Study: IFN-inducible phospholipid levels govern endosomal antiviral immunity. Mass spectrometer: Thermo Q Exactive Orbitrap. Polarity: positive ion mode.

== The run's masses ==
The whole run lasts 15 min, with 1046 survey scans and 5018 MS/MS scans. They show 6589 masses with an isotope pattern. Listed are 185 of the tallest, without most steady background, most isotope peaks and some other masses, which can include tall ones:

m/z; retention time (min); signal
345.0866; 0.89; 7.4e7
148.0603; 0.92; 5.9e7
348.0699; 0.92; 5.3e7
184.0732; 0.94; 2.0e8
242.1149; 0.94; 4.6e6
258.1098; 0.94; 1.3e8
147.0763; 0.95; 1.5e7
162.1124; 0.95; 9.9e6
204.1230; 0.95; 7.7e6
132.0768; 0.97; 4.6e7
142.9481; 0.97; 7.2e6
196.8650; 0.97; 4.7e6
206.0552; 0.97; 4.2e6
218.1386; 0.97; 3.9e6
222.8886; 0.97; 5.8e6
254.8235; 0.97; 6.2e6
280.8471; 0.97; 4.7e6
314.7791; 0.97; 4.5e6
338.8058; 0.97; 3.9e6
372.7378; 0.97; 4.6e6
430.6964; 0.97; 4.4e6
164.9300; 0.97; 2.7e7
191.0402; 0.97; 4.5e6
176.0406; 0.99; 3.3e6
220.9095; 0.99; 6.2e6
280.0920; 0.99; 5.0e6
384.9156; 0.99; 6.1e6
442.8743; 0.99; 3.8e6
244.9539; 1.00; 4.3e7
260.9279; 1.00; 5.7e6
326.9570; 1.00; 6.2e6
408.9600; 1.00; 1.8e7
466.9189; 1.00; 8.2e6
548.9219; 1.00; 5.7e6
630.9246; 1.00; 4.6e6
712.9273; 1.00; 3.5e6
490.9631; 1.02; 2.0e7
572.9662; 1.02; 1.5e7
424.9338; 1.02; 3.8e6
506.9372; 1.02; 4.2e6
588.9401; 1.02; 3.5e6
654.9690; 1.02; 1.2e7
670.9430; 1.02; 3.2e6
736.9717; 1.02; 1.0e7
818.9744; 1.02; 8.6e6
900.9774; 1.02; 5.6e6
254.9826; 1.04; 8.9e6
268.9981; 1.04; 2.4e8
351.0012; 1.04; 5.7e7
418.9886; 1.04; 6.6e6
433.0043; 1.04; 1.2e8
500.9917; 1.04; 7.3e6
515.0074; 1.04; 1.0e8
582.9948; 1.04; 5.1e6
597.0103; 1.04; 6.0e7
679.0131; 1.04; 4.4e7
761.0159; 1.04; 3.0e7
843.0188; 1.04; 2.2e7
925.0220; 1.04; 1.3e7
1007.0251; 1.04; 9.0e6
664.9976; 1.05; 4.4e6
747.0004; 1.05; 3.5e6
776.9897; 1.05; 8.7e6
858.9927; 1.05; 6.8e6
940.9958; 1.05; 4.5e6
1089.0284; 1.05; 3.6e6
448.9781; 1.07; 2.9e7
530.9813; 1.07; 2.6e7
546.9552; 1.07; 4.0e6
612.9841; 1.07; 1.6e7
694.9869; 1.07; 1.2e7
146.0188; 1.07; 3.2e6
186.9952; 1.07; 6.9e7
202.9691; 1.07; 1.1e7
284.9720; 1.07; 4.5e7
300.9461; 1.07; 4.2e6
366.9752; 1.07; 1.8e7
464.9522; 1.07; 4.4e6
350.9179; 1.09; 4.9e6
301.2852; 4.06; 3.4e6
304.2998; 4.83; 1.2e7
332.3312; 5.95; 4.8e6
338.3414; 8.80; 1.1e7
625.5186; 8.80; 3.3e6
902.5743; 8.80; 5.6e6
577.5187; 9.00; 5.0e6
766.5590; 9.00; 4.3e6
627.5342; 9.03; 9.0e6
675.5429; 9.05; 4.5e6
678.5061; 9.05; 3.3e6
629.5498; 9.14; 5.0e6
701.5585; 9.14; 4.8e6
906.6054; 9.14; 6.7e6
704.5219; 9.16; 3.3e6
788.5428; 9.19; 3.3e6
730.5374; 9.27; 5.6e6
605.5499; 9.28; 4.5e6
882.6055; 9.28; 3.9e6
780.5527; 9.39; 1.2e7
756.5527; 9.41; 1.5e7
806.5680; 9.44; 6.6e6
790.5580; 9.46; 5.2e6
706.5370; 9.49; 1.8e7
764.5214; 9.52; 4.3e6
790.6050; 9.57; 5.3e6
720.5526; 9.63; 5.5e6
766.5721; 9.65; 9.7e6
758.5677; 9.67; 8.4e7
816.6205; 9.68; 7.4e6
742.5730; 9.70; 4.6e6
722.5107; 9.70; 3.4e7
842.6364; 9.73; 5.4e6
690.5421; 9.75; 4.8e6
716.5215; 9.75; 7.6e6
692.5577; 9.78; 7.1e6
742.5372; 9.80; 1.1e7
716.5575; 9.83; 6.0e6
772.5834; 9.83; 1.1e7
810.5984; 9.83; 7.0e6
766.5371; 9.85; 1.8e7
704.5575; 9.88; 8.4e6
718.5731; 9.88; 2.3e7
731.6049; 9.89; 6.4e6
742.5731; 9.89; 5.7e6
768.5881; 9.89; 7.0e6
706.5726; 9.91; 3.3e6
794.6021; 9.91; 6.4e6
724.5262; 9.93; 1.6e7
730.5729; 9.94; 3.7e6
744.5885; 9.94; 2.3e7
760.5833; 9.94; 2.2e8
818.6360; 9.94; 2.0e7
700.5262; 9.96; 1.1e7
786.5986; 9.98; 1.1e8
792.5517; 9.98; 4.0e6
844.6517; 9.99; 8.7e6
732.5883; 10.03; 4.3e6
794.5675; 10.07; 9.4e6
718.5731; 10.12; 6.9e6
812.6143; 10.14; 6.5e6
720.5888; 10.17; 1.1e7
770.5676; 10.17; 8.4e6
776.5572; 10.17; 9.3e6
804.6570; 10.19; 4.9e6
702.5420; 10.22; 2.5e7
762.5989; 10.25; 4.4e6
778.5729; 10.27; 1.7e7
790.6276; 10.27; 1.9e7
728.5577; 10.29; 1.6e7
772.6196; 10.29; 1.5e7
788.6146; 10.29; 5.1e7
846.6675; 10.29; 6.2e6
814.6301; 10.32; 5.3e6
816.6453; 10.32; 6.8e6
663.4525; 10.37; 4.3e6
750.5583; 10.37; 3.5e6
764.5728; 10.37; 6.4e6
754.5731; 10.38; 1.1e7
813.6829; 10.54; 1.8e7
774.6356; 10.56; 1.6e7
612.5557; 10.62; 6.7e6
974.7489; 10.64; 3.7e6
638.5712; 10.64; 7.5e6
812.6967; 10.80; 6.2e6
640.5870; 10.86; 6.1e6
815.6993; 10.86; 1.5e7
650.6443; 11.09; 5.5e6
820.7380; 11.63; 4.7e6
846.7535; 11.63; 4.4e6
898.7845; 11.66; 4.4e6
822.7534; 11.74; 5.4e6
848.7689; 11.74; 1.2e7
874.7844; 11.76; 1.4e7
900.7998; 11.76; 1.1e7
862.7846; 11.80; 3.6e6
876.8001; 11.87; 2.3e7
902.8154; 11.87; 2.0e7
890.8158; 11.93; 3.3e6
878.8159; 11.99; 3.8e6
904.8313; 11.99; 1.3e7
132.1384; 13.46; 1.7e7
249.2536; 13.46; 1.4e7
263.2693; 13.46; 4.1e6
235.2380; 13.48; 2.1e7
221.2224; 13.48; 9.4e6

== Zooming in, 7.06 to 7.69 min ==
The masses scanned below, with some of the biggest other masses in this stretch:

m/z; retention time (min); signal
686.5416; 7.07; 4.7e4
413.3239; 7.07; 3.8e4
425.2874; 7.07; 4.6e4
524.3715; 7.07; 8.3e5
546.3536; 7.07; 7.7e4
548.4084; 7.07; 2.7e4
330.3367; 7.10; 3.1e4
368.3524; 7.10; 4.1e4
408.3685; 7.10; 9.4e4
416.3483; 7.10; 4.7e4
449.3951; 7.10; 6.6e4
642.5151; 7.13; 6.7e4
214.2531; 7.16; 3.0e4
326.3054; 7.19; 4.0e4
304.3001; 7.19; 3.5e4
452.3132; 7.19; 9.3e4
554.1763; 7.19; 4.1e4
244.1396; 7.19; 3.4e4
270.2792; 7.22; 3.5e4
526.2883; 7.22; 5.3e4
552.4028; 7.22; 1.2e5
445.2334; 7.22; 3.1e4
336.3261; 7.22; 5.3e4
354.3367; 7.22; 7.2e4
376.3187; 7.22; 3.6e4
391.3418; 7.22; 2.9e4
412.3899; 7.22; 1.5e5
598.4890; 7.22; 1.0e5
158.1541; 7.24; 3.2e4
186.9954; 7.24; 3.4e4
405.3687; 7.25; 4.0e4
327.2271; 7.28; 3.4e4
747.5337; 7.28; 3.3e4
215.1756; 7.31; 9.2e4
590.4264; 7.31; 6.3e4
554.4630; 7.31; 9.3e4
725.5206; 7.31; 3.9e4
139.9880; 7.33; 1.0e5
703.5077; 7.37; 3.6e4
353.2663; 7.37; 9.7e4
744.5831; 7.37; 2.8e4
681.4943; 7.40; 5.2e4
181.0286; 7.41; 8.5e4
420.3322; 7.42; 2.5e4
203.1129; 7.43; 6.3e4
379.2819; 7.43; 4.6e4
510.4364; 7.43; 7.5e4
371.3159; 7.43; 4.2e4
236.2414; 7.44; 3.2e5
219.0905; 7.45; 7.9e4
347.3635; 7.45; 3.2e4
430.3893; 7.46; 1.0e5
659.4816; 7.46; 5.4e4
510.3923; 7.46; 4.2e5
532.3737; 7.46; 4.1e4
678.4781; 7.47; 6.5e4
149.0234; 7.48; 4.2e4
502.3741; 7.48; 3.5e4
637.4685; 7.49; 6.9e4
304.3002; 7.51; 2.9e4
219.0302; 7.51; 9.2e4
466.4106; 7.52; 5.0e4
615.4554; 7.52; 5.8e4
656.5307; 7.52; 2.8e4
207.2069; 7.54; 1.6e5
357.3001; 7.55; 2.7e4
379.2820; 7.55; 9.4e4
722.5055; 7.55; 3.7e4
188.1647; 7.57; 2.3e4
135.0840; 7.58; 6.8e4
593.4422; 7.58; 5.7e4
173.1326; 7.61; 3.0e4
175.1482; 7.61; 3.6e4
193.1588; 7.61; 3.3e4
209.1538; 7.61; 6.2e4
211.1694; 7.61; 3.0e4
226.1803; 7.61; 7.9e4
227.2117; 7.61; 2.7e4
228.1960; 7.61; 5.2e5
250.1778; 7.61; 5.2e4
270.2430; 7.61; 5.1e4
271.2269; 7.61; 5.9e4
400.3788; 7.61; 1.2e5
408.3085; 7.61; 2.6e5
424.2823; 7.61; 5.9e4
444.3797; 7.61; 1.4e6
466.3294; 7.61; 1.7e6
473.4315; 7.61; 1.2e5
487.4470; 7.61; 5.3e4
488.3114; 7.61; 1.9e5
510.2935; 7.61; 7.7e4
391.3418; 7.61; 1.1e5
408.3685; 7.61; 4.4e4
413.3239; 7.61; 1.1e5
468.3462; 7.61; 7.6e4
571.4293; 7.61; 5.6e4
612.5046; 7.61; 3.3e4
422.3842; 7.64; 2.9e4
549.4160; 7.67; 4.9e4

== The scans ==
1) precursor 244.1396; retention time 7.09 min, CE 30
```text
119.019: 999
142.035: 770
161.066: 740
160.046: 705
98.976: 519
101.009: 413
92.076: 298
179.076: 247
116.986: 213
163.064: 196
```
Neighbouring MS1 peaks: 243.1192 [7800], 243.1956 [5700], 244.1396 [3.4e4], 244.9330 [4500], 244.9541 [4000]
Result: No annotation.

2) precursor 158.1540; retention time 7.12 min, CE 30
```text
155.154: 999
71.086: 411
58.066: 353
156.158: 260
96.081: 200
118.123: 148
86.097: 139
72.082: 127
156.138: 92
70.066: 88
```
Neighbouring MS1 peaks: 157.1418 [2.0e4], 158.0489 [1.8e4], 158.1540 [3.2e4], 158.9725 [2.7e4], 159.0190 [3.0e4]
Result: C9H20NO+; most likely C9H19NO as [M+H]+. No structure assigned. The spectrum may be mixed.
Peak assignments:
- 58.066 C3H8N+
- 70.066 C4H8N+ (C5H12O lost)
- 71.086 C5H11+ (C4H9NO lost)
- 72.082 C4H10N+ (C5H10O lost)
- 86.097 C5H12N+ (C4H8O lost)
- 96.081 C6H10N+
- 118.123 C6H16NO+ (C3H4 lost)

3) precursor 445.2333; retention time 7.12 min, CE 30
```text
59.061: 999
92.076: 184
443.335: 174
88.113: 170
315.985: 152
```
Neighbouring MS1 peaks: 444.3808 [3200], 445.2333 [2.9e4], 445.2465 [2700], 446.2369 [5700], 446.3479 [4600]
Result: By mass alone: 88.113 C5H14N+, 59.061 C2H7N2+.

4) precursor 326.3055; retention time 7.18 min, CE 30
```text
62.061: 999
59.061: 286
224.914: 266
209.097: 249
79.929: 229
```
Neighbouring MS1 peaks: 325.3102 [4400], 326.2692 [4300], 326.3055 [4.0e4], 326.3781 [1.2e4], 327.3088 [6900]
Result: Lipid: NAE 18:1 (C20H39NO2, [M+H]+).
Peak assignments:
- 62.061 C2H8NO+

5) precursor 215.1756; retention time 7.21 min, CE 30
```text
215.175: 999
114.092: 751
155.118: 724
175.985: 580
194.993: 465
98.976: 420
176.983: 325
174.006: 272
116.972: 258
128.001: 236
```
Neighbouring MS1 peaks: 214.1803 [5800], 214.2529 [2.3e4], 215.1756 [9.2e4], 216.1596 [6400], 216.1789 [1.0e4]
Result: Tentative composition C11H23N2O2+. This spectrum alone may not be enough to confirm it. Much of the strong signal is not assigned to this ion.

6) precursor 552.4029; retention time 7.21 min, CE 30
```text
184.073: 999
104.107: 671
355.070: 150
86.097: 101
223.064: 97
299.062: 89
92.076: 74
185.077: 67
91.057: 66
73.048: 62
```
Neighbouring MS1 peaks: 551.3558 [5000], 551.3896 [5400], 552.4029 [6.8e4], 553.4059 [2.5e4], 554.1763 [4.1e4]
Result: Lipid: LPC 20:0 (C28H58NO7P, [M+H]+).
Peak assignments:
- 86.097 C5H12N+
- 104.107 C5H14NO+
- 184.073 C5H15NO4P+

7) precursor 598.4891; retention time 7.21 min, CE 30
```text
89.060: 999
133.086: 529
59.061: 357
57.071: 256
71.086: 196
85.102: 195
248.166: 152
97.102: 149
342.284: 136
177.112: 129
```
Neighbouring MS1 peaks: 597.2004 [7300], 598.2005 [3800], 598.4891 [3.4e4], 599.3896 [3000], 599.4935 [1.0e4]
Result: Tentatively CCCCCCCCCCCCCCCOCCOCCOCCOCCOCCOCCOCCOCCO or a related isomer (C31H64O9, [M+NH4]+). Likely class: Organooxygen compounds.
Peak assignments:
- 57.071 C4H9+
- 71.086 C5H11+
- 85.102 C6H13+
- 97.102 C7H13+
- 248.166 C15H22NO2+

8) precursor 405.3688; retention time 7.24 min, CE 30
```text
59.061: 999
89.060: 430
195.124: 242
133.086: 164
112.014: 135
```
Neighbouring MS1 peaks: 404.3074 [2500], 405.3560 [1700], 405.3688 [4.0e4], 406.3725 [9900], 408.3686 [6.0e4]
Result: By mass alone: 89.060 C4H9O2+, 59.061 C2H7N2+. Possible markers: 89.060 (polyethylene glycol unit).

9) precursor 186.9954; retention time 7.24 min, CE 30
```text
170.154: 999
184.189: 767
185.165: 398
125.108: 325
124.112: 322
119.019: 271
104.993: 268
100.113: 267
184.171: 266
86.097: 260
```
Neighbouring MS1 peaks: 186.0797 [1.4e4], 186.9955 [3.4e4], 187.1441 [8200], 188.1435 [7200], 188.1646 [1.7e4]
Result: Unknown.

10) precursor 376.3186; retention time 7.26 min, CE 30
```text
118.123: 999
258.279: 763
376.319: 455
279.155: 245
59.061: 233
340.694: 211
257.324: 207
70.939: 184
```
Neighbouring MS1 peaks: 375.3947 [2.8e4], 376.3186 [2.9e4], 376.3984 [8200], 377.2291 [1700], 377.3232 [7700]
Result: By mass alone: 118.123 C6H16NO+, 59.061 C2H7N2+.

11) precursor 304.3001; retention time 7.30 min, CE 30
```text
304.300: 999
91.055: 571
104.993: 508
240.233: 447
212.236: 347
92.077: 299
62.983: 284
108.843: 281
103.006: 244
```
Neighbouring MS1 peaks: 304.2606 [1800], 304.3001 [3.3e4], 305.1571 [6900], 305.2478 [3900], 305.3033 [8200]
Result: Tentatively Benzododecinium, CCCCCCCCCCCC[N+](C)(C)Cc1ccccc1 or a related isomer (C21H38N, [M]+). Much of the strong signal is not assigned to this ion.

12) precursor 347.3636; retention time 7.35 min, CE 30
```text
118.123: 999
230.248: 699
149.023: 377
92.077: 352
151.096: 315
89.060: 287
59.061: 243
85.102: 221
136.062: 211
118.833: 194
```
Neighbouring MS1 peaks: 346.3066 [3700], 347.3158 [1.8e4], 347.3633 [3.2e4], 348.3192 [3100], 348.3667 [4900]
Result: By mass alone: 118.123 C6H16NO+, 89.060 C4H9O2+, 85.102 C6H13+, 59.061 C2H7N2+. Possible markers: 89.060 (polyethylene glycol unit).

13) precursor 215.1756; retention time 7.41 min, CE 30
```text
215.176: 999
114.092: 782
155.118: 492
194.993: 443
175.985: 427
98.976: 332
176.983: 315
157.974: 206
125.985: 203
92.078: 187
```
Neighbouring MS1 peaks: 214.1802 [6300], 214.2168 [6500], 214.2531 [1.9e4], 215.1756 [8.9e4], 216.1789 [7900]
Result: Tentative composition C11H23N2O2+. This spectrum alone may not be enough to confirm it. Much of the strong signal is not assigned to this ion.

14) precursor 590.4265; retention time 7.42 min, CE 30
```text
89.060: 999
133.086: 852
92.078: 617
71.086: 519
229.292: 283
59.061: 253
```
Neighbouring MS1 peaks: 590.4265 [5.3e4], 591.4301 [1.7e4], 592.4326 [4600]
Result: Tentative composition C31H60NO9+.
Peak assignments:
- 71.086 C5H11+
Structure candidates for C31H56O9 [M+NH4]+, most likely first:
- 0.30 CCCCCCCCCc1ccc(OCCOCCOCCOCCOCCOCCOCCOCCO)cc1
- 0.70 something else

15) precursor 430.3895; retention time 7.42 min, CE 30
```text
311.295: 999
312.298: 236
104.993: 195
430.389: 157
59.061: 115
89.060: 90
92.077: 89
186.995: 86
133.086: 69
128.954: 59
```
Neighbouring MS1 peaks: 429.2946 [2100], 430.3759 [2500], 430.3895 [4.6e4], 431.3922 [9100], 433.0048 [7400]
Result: Tentative composition C25H52NO4+. A better scan would help confirm this.
Peak assignments:
- 311.295 C20H39O2+
- 430.389 C25H52NO4+ precursor
Structure candidates for C25H52NO4 [M]+, most likely first:
- 0.17 bis(2-hydroxyethyl)-methyl-(2-octadecanoyloxyethyl)azanium, CCCCCCCCCCCCCCCCCC(=O)OCC[N+](C)(CCO)CCO
- 0.83 something else

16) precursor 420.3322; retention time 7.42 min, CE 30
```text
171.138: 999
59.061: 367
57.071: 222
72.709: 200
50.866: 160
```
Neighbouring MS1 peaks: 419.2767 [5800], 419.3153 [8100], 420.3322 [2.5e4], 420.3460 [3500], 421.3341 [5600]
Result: Tentative composition C22H46NO6+. A better scan would help confirm this.
Peak assignments:
- 57.071 C4H9+
- 171.138 C10H19O2+
Structure candidates for C22H42O6 [M+NH4]+, most likely first:
- 0.17 Triethylene glycol bis(2-ethylhexanoate), CCCCC(CC)C(=O)OCCOCCOCCOC(=O)C(CC)CCCC
- 0.83 something else

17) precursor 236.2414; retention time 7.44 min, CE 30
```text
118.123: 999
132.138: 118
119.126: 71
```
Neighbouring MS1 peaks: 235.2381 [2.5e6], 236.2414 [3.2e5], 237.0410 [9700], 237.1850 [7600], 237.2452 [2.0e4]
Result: Unassigned.

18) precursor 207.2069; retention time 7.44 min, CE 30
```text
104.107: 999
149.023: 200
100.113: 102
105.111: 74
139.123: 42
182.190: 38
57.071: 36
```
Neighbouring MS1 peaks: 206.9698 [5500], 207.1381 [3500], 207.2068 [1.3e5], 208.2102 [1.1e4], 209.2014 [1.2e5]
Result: Possibly a dimer of the ion at 104.107. By mass alone: 104.107 C5H14NO+. Possible markers: 104.107 (choline).

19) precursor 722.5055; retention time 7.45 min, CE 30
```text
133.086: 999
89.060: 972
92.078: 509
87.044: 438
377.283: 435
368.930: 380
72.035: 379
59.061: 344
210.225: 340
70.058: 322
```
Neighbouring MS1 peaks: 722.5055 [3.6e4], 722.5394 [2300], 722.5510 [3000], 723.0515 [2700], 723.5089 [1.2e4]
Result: Tentative composition C37H72NO12+. A better scan would help confirm this.

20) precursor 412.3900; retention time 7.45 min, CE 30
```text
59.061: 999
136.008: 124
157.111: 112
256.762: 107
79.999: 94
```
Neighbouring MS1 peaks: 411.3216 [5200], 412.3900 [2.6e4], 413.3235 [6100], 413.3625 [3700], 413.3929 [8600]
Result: Formula candidates: C24H50N3O2+, score 0.36. By mass alone: 59.061 C2H7N2+.

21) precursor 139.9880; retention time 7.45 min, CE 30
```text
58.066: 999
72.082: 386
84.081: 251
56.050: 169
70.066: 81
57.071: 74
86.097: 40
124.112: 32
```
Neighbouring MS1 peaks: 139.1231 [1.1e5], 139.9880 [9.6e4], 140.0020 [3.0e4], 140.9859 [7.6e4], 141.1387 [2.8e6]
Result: Unassigned.

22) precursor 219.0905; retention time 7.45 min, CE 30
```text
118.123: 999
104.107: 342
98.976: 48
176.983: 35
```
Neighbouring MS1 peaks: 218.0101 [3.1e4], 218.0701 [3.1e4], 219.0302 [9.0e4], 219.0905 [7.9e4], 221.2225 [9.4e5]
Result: By mass alone: 118.123 C6H16NO+, 104.107 C5H14NO+. Possible markers: 104.107 (choline). The spectrum may be mixed.

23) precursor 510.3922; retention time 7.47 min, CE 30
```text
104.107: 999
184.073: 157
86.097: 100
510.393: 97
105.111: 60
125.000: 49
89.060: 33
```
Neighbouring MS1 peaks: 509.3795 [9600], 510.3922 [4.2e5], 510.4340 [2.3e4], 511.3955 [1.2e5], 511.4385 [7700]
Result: LPC O-18:0, C26H56NO6P, [M+H]+ (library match). The spectrum gives chain length, not branching or attachment site. Compound class: ether lysophosphatidylcholine.
Peak assignments:
- 86.097 C5H12N+
- 104.107 C5H14NO+
- 125.000 C2H6O4P+
- 184.073 C5H15NO4P+
- 510.393 C26H57NO6P+ precursor

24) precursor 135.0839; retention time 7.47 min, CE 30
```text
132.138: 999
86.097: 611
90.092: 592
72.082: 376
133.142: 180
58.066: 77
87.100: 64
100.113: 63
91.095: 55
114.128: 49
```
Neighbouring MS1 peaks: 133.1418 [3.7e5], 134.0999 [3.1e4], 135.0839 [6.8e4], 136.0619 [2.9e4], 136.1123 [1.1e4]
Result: By mass alone: 72.082 C4H10N+, 58.066 C3H8N+.

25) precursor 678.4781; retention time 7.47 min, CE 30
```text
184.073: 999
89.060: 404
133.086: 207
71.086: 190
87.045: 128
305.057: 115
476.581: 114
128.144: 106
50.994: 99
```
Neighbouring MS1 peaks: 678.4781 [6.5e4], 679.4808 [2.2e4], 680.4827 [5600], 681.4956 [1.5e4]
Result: By mass alone: 128.144 C8H18N+, 89.060 C4H9O2+, 87.045 C4H7O2+, 71.086 C5H11+. Possible markers: 89.060 (polyethylene glycol unit).

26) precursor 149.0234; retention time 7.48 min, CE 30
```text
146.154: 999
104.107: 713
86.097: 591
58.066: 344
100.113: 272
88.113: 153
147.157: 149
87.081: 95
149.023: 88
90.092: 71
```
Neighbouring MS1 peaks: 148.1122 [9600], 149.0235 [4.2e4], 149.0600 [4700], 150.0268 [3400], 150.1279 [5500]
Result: No confident match or formula.

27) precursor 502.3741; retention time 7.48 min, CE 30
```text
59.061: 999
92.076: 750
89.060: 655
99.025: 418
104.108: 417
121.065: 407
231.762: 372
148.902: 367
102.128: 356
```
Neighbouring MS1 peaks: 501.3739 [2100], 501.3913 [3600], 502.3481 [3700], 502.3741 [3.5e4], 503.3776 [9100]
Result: Ion formula C27H52NO7+; adduct and structure open. A better scan would help confirm this. Much of the strong signal is not assigned to this ion.

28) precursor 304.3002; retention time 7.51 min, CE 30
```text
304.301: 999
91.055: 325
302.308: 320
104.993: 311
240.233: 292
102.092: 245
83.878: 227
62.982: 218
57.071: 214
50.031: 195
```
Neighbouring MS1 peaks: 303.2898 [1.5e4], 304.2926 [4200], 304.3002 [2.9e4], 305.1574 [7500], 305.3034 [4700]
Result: Tentative composition C21H38N+. A better scan would help confirm this. Much of the strong signal is not assigned to this ion.

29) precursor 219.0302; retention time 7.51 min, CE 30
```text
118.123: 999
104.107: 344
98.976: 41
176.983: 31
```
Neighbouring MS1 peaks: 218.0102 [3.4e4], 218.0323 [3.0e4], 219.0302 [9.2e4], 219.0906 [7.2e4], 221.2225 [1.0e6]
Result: Unassigned. The spectrum may be mixed.

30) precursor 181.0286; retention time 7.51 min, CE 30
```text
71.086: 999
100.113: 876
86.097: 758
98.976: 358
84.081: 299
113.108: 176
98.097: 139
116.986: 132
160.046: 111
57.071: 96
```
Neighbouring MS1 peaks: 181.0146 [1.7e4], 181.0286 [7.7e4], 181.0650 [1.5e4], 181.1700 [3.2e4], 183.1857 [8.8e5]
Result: By mass alone: 57.071 C4H9+. The spectrum may be mixed.

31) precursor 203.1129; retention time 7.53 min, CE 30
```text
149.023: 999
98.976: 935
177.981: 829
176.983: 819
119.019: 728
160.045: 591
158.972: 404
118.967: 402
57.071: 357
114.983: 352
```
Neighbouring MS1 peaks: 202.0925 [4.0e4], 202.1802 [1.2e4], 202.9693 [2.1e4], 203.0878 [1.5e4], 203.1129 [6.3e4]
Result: Not annotated. The spectrum may be mixed.

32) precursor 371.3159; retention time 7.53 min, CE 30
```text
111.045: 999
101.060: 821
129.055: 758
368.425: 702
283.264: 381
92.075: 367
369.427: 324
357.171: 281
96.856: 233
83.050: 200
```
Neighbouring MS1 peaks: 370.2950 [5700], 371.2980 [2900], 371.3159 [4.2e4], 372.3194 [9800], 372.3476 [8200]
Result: [M+H]+ of C22H42O4, probably Di(2-ethylhexyl) adipate, CCCCC(CC)COC(=O)CCCCC(=O)OCC(CC)CCCC.
Peak assignments:
- 83.050 C5H7O+
- 101.060 C5H9O2+
- 111.045 C6H7O2+
- 129.055 C6H9O3+
- 283.264 C18H35O2+ (C4H8O2 lost)
Structure candidates for C22H42O4 [M+H]+, most likely first:
- 0.78 Di(2-ethylhexyl) adipate, CCCCC(CC)COC(=O)CCCCC(=O)OCC(CC)CCCC
- 0.05 Dioctyl adipate, CCCCCCCCOC(=O)CCCCC(=O)OCCCCCCCC
- 0.17 something else

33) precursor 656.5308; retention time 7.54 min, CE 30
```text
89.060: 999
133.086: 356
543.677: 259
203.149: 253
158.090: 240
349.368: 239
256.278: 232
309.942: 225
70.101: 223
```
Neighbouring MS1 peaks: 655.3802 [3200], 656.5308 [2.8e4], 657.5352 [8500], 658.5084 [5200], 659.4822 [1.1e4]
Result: Tentative composition C34H74NO10+.
Structure candidates for C34H70O10 [M+NH4]+, most likely first:
- 0.27 CCCCCCCCCCCCCCCCOCCOCCOCCOCCOCCOCCOCCOCCOCCO
- 0.73 something else

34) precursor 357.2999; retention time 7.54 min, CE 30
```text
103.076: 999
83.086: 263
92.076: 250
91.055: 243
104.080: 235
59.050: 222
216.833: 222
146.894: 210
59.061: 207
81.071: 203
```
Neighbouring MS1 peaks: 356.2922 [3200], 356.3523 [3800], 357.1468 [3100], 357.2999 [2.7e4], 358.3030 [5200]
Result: Tentative composition C21H41O4+.
Peak assignments:
- 59.050 C3H7O+
- 81.071 C6H9+
- 83.086 C6H11+
- 91.055 C7H7+
- 103.076 C5H11O2+

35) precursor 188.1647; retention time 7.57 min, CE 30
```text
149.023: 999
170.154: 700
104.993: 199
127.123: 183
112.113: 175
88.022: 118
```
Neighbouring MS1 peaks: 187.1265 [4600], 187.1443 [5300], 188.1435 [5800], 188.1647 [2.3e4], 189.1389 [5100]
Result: Ion formula C10H22NO2+; adduct and structure open. Much of the strong signal is not assigned to this ion.

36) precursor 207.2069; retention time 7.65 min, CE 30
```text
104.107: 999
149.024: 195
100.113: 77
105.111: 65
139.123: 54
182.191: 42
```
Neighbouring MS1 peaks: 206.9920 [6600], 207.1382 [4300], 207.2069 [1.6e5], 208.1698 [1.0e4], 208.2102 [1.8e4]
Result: Possibly a dimer of the ion at 104.107. By mass alone: 104.107 C5H14NO+. Possible markers: 104.107 (choline).

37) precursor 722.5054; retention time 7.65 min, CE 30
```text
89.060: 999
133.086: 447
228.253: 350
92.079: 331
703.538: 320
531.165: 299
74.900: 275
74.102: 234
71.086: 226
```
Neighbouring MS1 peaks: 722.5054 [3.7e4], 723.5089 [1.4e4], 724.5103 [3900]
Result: Tentative composition C37H72NO12+. Much of the strong signal is not assigned to this ion.

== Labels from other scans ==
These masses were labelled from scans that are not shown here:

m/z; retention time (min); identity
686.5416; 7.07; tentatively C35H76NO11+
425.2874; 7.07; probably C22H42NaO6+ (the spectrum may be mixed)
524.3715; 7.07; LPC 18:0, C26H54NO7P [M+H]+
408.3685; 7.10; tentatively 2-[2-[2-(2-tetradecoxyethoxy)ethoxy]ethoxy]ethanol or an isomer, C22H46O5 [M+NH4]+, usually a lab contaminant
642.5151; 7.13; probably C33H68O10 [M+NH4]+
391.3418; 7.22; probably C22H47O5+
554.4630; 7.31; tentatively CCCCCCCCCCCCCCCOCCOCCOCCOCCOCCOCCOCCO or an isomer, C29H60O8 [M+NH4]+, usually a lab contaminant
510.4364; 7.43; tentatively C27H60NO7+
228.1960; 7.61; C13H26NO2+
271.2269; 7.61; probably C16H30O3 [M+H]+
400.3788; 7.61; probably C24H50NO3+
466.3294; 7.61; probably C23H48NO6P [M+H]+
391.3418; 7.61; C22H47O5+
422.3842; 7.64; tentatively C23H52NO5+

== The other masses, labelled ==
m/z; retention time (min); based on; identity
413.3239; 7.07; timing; probably [M+Na]+ of the molecule that gives 408.3685 (C22H46O5), usually a lab contaminant
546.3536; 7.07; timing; probably [M+Na]+ of the molecule that gives 524.3715 (LPC 18:0)
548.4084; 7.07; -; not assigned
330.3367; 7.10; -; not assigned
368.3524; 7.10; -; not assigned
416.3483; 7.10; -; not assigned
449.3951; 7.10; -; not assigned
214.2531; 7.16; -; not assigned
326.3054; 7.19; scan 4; NAE 18:1, C20H39NO2 [M+H]+
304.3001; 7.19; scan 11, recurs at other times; tentatively Benzododecinium or an isomer, C21H38N [M]+ (the spectrum may be mixed), usually a lab contaminant (perhaps background, or a peak's tail)
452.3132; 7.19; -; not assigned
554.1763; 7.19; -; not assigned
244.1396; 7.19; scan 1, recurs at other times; not assigned (perhaps background, or a peak's tail)
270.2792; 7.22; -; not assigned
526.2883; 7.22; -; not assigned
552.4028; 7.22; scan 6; LPC 20:0, C28H58NO7P [M+H]+
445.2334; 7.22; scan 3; not assigned
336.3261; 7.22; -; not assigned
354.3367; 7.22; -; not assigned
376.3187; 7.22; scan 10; not assigned
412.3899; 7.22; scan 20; not assigned
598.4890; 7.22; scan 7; tentatively CCCCCCCCCCCCCCCOCCOCCOCCOCCOCCOCCOCCOCCO or an isomer, C31H64O9 [M+NH4]+, usually a lab contaminant
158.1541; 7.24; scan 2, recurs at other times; probably C9H19NO [M+H]+ (the spectrum may be mixed) (perhaps background, or a peak's tail)
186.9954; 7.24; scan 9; not assigned
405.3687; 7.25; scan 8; not assigned
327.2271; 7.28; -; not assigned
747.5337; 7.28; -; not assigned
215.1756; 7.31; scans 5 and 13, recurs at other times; tentatively C11H23N2O2+ (the spectrum may be mixed) (perhaps background, or a peak's tail)
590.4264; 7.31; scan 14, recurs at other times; tentatively C31H60NO9+ (perhaps background, or a peak's tail)
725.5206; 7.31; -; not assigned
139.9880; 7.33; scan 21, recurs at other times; not assigned (perhaps background, or a peak's tail)
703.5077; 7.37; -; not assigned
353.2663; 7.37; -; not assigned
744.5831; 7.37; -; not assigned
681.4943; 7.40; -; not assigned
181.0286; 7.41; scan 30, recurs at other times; not assigned (perhaps background, or a peak's tail)
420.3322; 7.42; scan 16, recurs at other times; tentatively C22H46NO6+ (perhaps background, or a peak's tail)
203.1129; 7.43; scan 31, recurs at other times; not assigned (perhaps background, or a peak's tail)
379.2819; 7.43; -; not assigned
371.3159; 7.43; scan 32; likely Di(2-ethylhexyl) adipate, C22H42O4 [M+H]+, usually a lab contaminant
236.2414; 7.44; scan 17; not assigned
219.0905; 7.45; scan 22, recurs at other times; not assigned (perhaps background, or a peak's tail)
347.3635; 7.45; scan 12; not assigned
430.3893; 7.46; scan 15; tentatively C25H52NO4+
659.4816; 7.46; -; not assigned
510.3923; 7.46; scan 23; putatively LPC O-18:0, C26H56NO6P [M+H]+
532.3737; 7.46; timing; probably [M+Na]+ of the molecule that gives 510.3923 (putatively LPC O-18:0)
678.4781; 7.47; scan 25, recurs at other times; not assigned (perhaps background, or a peak's tail)
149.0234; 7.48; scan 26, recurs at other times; not assigned (perhaps background, or a peak's tail)
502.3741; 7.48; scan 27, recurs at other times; probably C27H52NO7+ (the spectrum may be mixed) (perhaps background, or a peak's tail)
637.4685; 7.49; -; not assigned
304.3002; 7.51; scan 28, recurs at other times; tentatively C21H38N+ (the spectrum may be mixed) (perhaps background, or a peak's tail)
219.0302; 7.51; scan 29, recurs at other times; not assigned (perhaps background, or a peak's tail)
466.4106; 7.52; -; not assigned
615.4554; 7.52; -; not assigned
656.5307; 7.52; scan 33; tentatively C34H74NO10+
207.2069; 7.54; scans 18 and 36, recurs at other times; not assigned (perhaps background, or a peak's tail)
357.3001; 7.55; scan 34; tentatively C21H41O4+
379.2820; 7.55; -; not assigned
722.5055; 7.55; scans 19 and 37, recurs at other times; tentatively C37H72NO12+ (perhaps background, or a peak's tail)
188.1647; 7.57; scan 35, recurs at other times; probably C10H22NO2+ (the spectrum may be mixed) (perhaps background, or a peak's tail)
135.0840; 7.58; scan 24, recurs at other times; not assigned (perhaps background, or a peak's tail)
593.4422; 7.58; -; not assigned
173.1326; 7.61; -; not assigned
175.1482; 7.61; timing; probably [M+H-2H2O]+ of the molecule that gives 228.1960 (C13H22O2)
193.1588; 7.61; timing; probably [M+H-H2O]+ of the molecule that gives 228.1960 (C13H22O2)
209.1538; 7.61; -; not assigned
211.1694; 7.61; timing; probably [M+H]+ of the molecule that gives 228.1960 (C13H22O2)
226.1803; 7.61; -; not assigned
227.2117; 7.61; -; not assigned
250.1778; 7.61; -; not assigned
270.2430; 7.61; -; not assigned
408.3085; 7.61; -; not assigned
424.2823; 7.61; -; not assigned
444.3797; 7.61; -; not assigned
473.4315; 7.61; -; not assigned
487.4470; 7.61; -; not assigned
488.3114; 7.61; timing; probably [M+Na]+ of the molecule that gives 466.3294 (C23H48NO6P)
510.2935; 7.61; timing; probably [M+2Na-H]+ of the molecule that gives 466.3294 (C23H48NO6P)
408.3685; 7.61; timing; probably [M+NH4]+ of the molecule that gives 391.3418 (C22H46O5)
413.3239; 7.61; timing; probably [M+Na]+ of the molecule that gives 391.3418 (C22H46O5)
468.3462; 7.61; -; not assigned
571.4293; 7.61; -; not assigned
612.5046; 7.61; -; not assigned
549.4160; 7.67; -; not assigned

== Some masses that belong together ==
- At 7.07 min, 2 masses probably come from one molecule, LPC 18:0 (C26H54NO7P): 524.3715 [M+H]+ and 546.3536 [M+Na]+.
- At 7.10 min, 2 masses probably come from one molecule, tentatively 2-[2-[2-(2-tetradecoxyethoxy)ethoxy]ethoxy]ethanol or an isomer (C22H46O5), usually a lab contaminant: 408.3685 [M+NH4]+ and 413.3239 [M+Na]+.
- At 7.46 min, 2 masses probably come from one molecule, putatively LPC O-18:0 (C26H56NO6P): 510.3923 [M+H]+ and 532.3737 [M+Na]+.
- At 7.61 min, 3 masses probably come from one molecule, C23H48NO6P: 466.3294 [M+H]+, 488.3114 [M+Na]+ and 510.2935 [M+2Na-H]+.
- At 7.61 min, 4 masses probably come from one molecule, C13H22O2: 228.1960 [M+NH4]+, 211.1694 [M+H]+, 193.1588 [M+H-H2O]+ and 175.1482 [M+H-2H2O]+.
- At 7.61 min, 3 masses probably come from one molecule, C22H46O5: 391.3418 [M+H]+, 413.3239 [M+Na]+ and 408.3685 [M+NH4]+.